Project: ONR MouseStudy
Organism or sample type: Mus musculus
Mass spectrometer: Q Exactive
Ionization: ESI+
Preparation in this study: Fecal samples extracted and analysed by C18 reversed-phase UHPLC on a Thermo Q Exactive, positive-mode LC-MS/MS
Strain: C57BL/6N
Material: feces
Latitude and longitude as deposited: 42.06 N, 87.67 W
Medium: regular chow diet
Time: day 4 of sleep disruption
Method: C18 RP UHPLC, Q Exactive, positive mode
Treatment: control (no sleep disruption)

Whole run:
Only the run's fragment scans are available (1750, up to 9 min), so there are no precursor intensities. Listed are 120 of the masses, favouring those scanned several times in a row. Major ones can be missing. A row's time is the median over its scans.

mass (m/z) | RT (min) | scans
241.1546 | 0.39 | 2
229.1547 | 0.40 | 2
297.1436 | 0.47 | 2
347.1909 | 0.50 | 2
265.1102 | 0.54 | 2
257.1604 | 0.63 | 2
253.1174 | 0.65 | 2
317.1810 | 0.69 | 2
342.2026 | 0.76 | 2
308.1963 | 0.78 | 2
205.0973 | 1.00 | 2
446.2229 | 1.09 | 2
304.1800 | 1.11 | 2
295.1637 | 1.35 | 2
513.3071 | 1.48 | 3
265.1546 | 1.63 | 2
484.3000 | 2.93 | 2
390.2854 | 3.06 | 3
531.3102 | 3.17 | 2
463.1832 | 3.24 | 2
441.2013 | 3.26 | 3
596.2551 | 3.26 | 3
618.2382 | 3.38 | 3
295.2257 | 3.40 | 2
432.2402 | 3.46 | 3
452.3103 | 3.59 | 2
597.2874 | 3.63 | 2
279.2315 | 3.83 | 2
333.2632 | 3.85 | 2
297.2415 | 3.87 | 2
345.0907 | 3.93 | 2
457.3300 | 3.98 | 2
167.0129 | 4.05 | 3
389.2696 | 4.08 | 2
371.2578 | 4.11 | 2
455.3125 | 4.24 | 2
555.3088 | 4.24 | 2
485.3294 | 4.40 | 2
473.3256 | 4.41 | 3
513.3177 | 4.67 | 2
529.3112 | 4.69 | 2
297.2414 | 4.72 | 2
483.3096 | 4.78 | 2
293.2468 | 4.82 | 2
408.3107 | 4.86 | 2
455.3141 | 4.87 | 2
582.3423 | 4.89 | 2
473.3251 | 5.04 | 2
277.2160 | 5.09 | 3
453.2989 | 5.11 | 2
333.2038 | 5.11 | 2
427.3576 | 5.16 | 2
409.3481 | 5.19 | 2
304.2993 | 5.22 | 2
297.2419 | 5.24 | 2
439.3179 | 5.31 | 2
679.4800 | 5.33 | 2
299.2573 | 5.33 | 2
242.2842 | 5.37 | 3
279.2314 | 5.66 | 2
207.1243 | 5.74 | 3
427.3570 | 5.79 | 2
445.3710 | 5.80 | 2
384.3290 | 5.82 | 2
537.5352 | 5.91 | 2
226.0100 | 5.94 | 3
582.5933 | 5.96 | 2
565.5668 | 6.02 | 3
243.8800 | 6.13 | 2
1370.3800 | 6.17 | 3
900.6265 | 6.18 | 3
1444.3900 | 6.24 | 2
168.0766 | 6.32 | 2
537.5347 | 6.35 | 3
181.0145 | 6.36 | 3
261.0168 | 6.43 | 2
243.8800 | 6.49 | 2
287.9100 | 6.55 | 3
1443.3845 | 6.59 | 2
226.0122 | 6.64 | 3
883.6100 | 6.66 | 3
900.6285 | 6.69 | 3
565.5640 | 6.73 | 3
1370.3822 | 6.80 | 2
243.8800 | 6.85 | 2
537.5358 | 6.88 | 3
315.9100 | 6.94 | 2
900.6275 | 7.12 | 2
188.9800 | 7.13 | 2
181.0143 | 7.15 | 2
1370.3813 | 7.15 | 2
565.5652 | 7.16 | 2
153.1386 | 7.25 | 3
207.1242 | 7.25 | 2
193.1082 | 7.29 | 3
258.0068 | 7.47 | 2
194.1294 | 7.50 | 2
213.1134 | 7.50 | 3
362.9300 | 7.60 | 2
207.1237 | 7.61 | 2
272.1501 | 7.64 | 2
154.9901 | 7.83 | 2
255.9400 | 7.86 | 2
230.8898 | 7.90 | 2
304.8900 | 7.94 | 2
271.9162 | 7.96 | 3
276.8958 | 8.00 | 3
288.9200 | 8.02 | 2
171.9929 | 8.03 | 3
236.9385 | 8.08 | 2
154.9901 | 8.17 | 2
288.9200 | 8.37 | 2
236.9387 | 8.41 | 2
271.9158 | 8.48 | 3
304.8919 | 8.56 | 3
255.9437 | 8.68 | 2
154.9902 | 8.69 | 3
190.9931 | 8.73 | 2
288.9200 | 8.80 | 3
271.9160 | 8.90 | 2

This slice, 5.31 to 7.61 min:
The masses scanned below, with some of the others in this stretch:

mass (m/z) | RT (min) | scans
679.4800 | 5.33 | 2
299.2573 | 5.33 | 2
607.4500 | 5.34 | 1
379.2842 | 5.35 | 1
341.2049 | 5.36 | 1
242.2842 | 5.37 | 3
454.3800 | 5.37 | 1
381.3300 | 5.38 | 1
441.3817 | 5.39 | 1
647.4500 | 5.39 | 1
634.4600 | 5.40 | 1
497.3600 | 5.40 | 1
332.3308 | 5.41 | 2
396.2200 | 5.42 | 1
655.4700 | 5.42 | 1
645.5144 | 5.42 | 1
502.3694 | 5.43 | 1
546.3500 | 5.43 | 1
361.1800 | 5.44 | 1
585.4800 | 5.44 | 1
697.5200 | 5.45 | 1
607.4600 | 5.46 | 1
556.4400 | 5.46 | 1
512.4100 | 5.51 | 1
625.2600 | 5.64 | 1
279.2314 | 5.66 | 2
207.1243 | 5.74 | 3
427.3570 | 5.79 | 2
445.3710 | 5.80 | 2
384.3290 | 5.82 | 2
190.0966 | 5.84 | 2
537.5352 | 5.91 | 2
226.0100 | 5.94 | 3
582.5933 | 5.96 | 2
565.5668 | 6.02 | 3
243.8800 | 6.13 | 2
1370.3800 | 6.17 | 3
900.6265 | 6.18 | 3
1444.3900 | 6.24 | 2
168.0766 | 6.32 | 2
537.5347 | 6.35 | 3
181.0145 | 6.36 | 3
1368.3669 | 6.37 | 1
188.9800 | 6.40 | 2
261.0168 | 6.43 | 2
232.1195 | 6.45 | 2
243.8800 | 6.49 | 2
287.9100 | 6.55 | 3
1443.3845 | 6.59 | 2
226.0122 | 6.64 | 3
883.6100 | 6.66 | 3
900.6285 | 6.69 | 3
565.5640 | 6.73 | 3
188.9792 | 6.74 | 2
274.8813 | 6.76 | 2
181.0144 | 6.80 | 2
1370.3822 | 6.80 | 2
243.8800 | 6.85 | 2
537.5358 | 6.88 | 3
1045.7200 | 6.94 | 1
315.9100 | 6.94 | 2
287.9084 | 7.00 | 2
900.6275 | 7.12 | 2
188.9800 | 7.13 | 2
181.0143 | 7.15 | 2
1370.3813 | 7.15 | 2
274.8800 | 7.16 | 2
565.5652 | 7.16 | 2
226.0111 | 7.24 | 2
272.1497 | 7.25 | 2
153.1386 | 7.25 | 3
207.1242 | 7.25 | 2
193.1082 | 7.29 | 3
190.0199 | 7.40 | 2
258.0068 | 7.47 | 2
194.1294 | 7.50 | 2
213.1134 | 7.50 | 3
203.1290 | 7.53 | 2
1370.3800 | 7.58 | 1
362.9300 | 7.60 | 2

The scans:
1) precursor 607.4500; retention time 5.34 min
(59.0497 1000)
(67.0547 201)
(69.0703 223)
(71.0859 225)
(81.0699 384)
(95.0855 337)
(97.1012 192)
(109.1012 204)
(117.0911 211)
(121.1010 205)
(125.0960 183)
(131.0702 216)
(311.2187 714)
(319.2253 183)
Low-mass fragments fit 121.1010 C9H13+, 109.1012 C8H13+, 97.1012 C7H13+, 95.0855 C7H11+, 81.0699 C6H9+, 71.0859 C5H11+, 69.0703 C5H9+, 67.0547 C5H7+, 59.0497 C3H7O+.

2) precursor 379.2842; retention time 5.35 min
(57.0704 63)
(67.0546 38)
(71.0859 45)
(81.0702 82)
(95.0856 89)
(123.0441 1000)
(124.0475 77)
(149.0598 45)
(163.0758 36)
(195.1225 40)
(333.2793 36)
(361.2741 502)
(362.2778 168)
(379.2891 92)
The ion is C23H39O4+. A better scan would help confirm this.
Peak assignments:
- 57.0704 = C4H9+
- 71.0859 = C5H11+
- 81.0702 = C6H9+
- 95.0856 = C7H11+
- 123.0441 = C7H7O2+
- 149.0598 = C9H9O2+
- 361.2741 = C23H37O3+ loss of H2O

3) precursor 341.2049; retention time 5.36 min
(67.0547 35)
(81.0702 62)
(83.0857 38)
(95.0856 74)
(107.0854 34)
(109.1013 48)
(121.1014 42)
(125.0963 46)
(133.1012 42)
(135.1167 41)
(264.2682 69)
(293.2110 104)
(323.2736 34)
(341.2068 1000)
Low-mass fragments fit 135.1167 C10H15+, 133.1012 C10H13+, 121.1014 C9H13+, 109.1013 C8H13+, 107.0854 C8H11+, 95.0856 C7H11+, 83.0857 C6H11+, 81.0702 C6H9+, 67.0547 C5H7+.

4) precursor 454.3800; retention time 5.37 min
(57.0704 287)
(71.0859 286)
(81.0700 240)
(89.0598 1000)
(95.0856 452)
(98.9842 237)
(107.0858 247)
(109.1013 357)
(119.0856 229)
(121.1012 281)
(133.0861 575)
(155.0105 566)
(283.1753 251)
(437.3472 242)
Low-mass fragments fit 121.1012 C9H13+, 119.0856 C9H11+, 109.1013 C8H13+, 107.0858 C8H11+, 95.0856 C7H11+, 89.0598 C4H9O2+, 81.0700 C6H9+, 71.0859 C5H11+, 57.0704 C4H9+. Often a marker: 89.0598 (polyethylene glycol unit); isomers are possible.

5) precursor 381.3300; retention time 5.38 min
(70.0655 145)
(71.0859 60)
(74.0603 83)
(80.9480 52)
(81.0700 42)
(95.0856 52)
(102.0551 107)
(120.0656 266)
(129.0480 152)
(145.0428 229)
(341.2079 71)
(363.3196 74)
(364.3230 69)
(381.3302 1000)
Precursor loses H2O to 363.3196. Low-mass fragments fit 120.0656 C4H10NO3+, 102.0551 C4H8NO2+, 95.0856 C7H11+, 81.0700 C6H9+, 74.0603 C3H8NO+, 71.0859 C5H11+, 70.0655 C4H8N+. Often a marker: 70.0655 (proline immonium); isomers are possible.

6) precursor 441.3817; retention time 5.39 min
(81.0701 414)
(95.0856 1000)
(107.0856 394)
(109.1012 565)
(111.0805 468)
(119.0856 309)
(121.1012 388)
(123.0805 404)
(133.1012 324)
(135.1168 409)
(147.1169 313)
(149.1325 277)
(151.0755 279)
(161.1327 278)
Low-mass fragments fit 161.1327 C12H17+, 149.1325 C11H17+, 147.1169 C11H15+, 135.1168 C10H15+, 133.1012 C10H13+, 121.1012 C9H13+, 119.0856 C9H11+, 109.1012 C8H13+, 107.0856 C8H11+, 95.0856 C7H11+, 81.0701 C6H9+. Candidate ion formulas, none certain: C29H49N2O+ 0.45; C24H49N4O3+ 0.08.

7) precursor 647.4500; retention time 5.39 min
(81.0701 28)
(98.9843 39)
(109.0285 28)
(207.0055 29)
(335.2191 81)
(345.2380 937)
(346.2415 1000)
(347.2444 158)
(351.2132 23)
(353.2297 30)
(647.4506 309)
Tentative composition C36H64NaO8+. A better scan would help confirm this.

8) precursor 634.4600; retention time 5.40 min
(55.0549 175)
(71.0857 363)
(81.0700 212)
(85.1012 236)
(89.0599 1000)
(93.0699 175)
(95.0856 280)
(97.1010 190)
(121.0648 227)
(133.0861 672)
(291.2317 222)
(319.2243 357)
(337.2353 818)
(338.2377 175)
Low-mass fragments fit 97.1010 C7H13+, 95.0856 C7H11+, 93.0699 C7H9+, 89.0599 C4H9O2+, 85.1012 C6H13+, 81.0700 C6H9+, 71.0857 C5H11+, 55.0549 C4H7+. Often a marker: 89.0599 (polyethylene glycol unit); isomers are possible.

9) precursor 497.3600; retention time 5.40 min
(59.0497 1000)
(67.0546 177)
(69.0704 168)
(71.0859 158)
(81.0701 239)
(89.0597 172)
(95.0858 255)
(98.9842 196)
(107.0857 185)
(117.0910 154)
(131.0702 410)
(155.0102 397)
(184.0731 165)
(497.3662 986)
Tentative composition C32H49O4+. This spectrum alone may not be enough to confirm it.
Peak assignments:
- 59.0497 = C3H7O+
- 67.0546 = C5H7+
- 69.0704 = C5H9+
- 71.0859 = C5H11+
- 81.0701 = C6H9+
- 95.0858 = C7H11+
- 107.0857 = C8H11+
- 117.0910 = C6H13O2+
- 131.0702 = C6H11O3+
- 497.3662 = precursor

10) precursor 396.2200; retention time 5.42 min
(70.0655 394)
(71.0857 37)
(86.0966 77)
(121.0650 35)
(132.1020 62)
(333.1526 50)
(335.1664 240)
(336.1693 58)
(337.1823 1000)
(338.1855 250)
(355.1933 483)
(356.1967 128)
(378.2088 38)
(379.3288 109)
Candidate ion formulas, none certain: C21H34NO4S+ 0.70. Top candidate: [M+H]+ of C21H33NO4S. If C21H34NO4S+: assigned product ions: 355.1933 C19H31O4S+, 337.1823 C19H29O3S+, 335.1664 C19H27O3S+, 333.1526 C19H25O3S+, 132.1020 C6H14NO2+, 86.0966 C5H12N+, 70.0655 C4H8N+.

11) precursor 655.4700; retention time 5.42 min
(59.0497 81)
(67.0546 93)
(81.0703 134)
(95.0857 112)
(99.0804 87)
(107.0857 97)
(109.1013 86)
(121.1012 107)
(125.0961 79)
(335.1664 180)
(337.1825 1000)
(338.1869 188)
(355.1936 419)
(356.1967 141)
Low-mass fragments fit 121.1012 C9H13+, 109.1013 C8H13+, 107.0857 C8H11+, 95.0857 C7H11+, 81.0703 C6H9+, 67.0546 C5H7+, 59.0497 C3H7O+.

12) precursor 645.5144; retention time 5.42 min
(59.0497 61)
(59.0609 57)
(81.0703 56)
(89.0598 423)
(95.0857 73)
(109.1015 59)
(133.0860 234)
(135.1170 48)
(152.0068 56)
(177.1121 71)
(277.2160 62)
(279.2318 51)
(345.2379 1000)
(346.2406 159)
Low-mass fragments fit 109.1015 C8H13+, 95.0857 C7H11+, 89.0598 C4H9O2+, 81.0703 C6H9+, 59.0609 C2H7N2+, 59.0497 C3H7O+. Often a marker: 89.0598 (polyethylene glycol unit); isomers are possible.

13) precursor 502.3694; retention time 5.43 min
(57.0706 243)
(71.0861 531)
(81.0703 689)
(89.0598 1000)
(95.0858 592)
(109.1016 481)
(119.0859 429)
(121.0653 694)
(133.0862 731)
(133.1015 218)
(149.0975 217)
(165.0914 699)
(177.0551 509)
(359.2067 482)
Low-mass fragments fit 133.1015 C10H13+, 121.0653 C8H9O+, 119.0859 C9H11+, 109.1016 C8H13+, 95.0858 C7H11+, 89.0598 C4H9O2+, 81.0703 C6H9+, 71.0861 C5H11+, 57.0706 C4H9+. Often a marker: 89.0598 (polyethylene glycol unit); isomers are possible.

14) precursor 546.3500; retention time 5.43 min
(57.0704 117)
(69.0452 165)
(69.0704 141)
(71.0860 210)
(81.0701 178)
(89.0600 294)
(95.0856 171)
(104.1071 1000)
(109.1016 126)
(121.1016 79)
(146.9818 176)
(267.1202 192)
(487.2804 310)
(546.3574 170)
Tentatively the lipid LPC 18:0 (C26H54NO7P, [M+Na]+).
Peak assignments:
- 57.0704 = C4H9+
- 69.0704 = C5H9+
- 71.0860 = C5H11+
- 81.0701 = C6H9+
- 95.0856 = C7H11+
- 104.1071 = C5H14NO+
- 109.1016 = C8H13+
- 121.1016 = C9H13+
- 146.9818 = C2H5NaO4P+
- 487.2804 = C23H45NaO7P+ loss of C3H9N
- 546.3574 = precursor

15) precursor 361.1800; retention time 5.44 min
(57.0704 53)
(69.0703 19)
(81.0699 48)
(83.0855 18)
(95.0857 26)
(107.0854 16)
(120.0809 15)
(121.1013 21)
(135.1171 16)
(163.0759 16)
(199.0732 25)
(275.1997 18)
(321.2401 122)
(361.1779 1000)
Low-mass fragments fit 135.1171 C10H15+, 121.1013 C9H13+, 120.0809 C8H10N+, 107.0854 C8H11+, 95.0857 C7H11+, 83.0855 C6H11+, 81.0699 C6H9+, 69.0703 C5H9+, 57.0704 C4H9+.

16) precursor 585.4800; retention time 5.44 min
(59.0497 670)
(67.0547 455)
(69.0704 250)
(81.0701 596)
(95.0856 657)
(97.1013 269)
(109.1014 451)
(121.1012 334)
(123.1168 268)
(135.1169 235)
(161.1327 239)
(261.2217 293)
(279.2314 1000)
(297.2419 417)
Low-mass fragments fit 161.1327 C12H17+, 135.1169 C10H15+, 123.1168 C9H15+, 121.1012 C9H13+, 109.1014 C8H13+, 97.1013 C7H13+, 95.0856 C7H11+, 81.0701 C6H9+, 69.0704 C5H9+, 67.0547 C5H7+, 59.0497 C3H7O+. Candidate ion formulas, none certain: C33H65N2O6+ 0.12.

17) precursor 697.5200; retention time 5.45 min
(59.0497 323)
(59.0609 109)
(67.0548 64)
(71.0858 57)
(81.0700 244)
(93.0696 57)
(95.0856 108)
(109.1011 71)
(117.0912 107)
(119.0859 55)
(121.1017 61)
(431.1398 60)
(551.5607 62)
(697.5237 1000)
Low-mass fragments fit 121.1017 C9H13+, 119.0859 C9H11+, 109.1011 C8H13+, 95.0856 C7H11+, 93.0696 C7H9+, 81.0700 C6H9+, 71.0858 C5H11+, 67.0548 C5H7+, 59.0609 C2H7N2+, 59.0497 C3H7O+.

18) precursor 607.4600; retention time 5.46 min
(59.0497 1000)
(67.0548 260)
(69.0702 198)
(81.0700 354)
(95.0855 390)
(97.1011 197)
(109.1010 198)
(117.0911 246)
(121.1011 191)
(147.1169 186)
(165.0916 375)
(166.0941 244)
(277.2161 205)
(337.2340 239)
Tentative composition C36H63O7+. This ion alone may not settle the call.
Peak assignments:
- 59.0497 = C3H7O+
- 67.0548 = C5H7+
- 69.0702 = C5H9+
- 81.0700 = C6H9+
- 95.0855 = C7H11+
- 97.1011 = C7H13+
- 109.1010 = C8H13+
- 117.0911 = C6H13O2+
- 121.1011 = C9H13+
- 147.1169 = C11H15+
- 165.0916 = C10H13O2+
- 277.2161 = C18H29O2+

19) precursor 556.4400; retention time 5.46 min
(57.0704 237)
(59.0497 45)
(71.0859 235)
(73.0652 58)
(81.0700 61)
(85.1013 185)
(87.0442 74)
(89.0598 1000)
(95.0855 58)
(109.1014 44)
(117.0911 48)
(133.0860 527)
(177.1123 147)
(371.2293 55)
[M+NH4]+ of C28H58O9; probably Octaethylene glycol monododecyl ether, CCCCCCCCCCCCOCCOCCOCCOCCOCCOCCOCCOCCO or a near isomer. Class: Organooxygen compounds.
Peak assignments:
- 57.0704 = C4H9+
- 59.0497 = C3H7O+
- 71.0859 = C5H11+
- 73.0652 = C4H9O+
- 81.0700 = C6H9+
- 85.1013 = C6H13+
- 87.0442 = C4H7O2+
- 89.0598 = C4H9O2+
- 95.0855 = C7H11+
- 109.1014 = C8H13+
- 117.0911 = C6H13O2+
- 133.0860 = C6H13O3+
- 177.1123 = C8H17O4+
- 371.2293 = C16H35O9+

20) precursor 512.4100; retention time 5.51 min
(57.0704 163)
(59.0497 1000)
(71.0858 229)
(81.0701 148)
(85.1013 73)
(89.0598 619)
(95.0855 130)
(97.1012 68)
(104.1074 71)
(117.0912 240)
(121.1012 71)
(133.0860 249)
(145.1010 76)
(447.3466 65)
Low-mass fragments fit 145.1010 C11H13+, 121.1012 C9H13+, 104.1074 C5H14NO+, 97.1012 C7H13+, 95.0855 C7H11+, 89.0598 C4H9O2+, 85.1013 C6H13+, 81.0701 C6H9+, 71.0858 C5H11+, 59.0497 C3H7O+, 57.0704 C4H9+. Often a marker: 89.0598 (polyethylene glycol unit); isomers are possible.

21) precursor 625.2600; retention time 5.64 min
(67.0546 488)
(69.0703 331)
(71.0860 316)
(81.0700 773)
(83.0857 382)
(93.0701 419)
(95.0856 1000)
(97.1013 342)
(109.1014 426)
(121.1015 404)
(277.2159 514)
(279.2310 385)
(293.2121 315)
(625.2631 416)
Low-mass fragments fit 121.1015 C9H13+, 109.1014 C8H13+, 97.1013 C7H13+, 95.0856 C7H11+, 93.0701 C7H9+, 83.0857 C6H11+, 81.0700 C6H9+, 71.0860 C5H11+, 69.0703 C5H9+, 67.0546 C5H7+. Candidate ion formulas, none certain: C27H46O14P+ 0.10; C34H41O11+ 0.09.

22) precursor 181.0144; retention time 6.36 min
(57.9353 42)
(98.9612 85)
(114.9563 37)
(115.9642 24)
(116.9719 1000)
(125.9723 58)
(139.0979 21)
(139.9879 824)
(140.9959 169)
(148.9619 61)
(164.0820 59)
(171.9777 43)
Likely inorganic or metal-containing ion.

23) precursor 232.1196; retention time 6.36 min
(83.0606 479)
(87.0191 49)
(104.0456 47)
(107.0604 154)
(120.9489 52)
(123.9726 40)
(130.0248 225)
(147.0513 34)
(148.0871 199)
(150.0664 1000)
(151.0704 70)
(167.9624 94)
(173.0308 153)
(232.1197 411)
C11H14N5O+; most likely C11H13N5O as [M+H]+. No structure assigned.
Peak assignments:
- 83.0606 = C4H7N2+
- 107.0604 = C6H7N2+
- 148.0871 = C8H10N3+ loss of C3H4N2O
- 150.0664 = C7H8N3O+ loss of C4H6N2
- 232.1197 = precursor

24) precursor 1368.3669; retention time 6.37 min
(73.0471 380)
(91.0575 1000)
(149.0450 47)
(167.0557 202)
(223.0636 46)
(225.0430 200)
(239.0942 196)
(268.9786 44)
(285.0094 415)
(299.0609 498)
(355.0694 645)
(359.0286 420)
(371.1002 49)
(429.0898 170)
Likely siloxane background ion.

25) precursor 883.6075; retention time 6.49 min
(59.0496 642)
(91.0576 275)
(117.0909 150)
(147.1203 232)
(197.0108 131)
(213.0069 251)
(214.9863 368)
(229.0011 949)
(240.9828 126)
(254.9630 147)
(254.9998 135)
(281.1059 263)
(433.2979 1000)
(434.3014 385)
Low-mass fragments fit 59.0496 C3H7O+.

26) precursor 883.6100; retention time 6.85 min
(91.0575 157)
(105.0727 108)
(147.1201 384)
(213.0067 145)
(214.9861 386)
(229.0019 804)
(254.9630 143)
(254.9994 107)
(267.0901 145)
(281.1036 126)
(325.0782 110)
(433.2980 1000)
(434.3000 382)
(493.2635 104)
No confident match or formula.

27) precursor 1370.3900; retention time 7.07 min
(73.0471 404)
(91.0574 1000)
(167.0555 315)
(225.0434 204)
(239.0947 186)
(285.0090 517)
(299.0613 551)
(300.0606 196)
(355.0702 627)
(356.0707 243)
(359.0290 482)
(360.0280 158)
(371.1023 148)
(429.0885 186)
Likely siloxane background ion.

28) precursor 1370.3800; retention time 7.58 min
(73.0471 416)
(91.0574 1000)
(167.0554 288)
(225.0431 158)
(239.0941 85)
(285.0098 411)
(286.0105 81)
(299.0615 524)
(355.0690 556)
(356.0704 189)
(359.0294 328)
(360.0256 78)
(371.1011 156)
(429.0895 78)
Likely siloxane background ion.

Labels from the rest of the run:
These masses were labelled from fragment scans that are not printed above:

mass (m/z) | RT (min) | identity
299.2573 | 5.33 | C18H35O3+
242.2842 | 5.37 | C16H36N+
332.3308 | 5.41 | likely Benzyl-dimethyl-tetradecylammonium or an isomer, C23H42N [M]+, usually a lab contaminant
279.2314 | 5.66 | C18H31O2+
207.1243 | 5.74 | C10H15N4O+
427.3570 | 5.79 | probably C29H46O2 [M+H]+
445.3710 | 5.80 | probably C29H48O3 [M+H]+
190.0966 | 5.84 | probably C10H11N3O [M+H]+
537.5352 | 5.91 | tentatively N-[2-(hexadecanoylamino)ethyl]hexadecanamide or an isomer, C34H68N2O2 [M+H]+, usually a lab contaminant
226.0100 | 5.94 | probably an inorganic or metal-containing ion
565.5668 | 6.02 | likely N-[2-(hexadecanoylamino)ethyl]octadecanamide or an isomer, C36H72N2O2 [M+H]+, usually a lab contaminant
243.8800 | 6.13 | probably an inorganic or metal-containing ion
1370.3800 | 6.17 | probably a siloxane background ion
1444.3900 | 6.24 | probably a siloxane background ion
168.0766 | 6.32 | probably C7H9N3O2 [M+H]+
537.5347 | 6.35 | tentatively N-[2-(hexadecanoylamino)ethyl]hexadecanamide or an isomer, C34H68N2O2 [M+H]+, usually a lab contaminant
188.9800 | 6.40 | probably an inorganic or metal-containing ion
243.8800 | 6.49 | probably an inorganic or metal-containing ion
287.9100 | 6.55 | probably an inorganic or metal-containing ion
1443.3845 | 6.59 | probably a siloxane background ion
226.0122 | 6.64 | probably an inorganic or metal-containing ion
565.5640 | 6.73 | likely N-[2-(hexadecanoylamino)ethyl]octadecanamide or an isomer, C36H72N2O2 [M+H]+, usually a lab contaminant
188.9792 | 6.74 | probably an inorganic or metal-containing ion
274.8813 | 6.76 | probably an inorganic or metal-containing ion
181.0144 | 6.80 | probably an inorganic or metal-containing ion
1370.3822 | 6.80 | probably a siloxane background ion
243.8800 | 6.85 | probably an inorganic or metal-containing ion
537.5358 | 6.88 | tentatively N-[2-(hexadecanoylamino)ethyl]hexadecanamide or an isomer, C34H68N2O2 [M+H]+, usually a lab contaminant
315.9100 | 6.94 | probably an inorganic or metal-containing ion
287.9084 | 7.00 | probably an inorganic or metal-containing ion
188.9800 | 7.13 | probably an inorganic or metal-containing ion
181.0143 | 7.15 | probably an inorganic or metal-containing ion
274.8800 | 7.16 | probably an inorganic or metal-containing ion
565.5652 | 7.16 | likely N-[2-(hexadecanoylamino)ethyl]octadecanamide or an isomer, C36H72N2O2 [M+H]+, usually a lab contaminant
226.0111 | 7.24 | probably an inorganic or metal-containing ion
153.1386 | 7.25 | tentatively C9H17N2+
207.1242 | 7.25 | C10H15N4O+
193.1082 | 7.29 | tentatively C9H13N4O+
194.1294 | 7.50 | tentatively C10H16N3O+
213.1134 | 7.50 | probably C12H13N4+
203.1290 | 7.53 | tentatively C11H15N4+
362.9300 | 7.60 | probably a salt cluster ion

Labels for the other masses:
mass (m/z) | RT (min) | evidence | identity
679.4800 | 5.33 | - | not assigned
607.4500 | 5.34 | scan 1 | not assigned
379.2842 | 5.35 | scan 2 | probably C23H39O4+
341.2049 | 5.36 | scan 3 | not assigned
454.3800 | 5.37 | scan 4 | not assigned
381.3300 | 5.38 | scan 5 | not assigned
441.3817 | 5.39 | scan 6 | not assigned
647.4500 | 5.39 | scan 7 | tentatively C36H64NaO8+
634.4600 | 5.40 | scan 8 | not assigned
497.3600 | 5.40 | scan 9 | tentatively C32H49O4+
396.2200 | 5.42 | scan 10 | not assigned
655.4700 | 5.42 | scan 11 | not assigned
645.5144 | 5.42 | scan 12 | not assigned
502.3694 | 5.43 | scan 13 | not assigned
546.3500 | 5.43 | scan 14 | tentatively LPC 18:0, C26H54NO7P [M+Na]+
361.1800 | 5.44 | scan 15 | not assigned
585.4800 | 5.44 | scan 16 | not assigned
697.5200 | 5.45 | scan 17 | not assigned
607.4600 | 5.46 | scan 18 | tentatively C36H63O7+
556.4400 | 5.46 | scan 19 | likely Octaethylene glycol monododecyl ether or an isomer, C28H58O9 [M+NH4]+, usually a lab contaminant
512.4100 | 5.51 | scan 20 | not assigned
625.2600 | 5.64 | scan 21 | not assigned
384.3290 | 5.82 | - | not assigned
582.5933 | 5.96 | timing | probably [M+NH4]+ of the molecule that gives 565.5668 (likely N-[2-(hexadecanoylamino)ethyl]octadecanamide or an isomer), usually a lab contaminant
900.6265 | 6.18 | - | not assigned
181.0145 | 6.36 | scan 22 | probably an inorganic or metal-containing ion
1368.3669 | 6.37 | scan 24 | probably a siloxane background ion
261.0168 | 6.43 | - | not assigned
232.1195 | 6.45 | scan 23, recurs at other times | probably C11H13N5O [M+H]+ (perhaps background, or a peak's tail)
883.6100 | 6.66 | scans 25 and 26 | not assigned
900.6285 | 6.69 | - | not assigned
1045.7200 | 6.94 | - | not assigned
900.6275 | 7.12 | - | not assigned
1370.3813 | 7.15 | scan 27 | probably a siloxane background ion
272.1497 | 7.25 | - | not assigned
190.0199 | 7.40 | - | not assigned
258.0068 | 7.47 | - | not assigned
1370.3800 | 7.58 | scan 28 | probably a siloxane background ion

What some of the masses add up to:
- At 6.02 min, 2 masses probably come from one molecule, likely N-[2-(hexadecanoylamino)ethyl]octadecanamide or an isomer (C36H72N2O2), usually a lab contaminant: 565.5668 [M+H]+ and 582.5933 [M+NH4]+.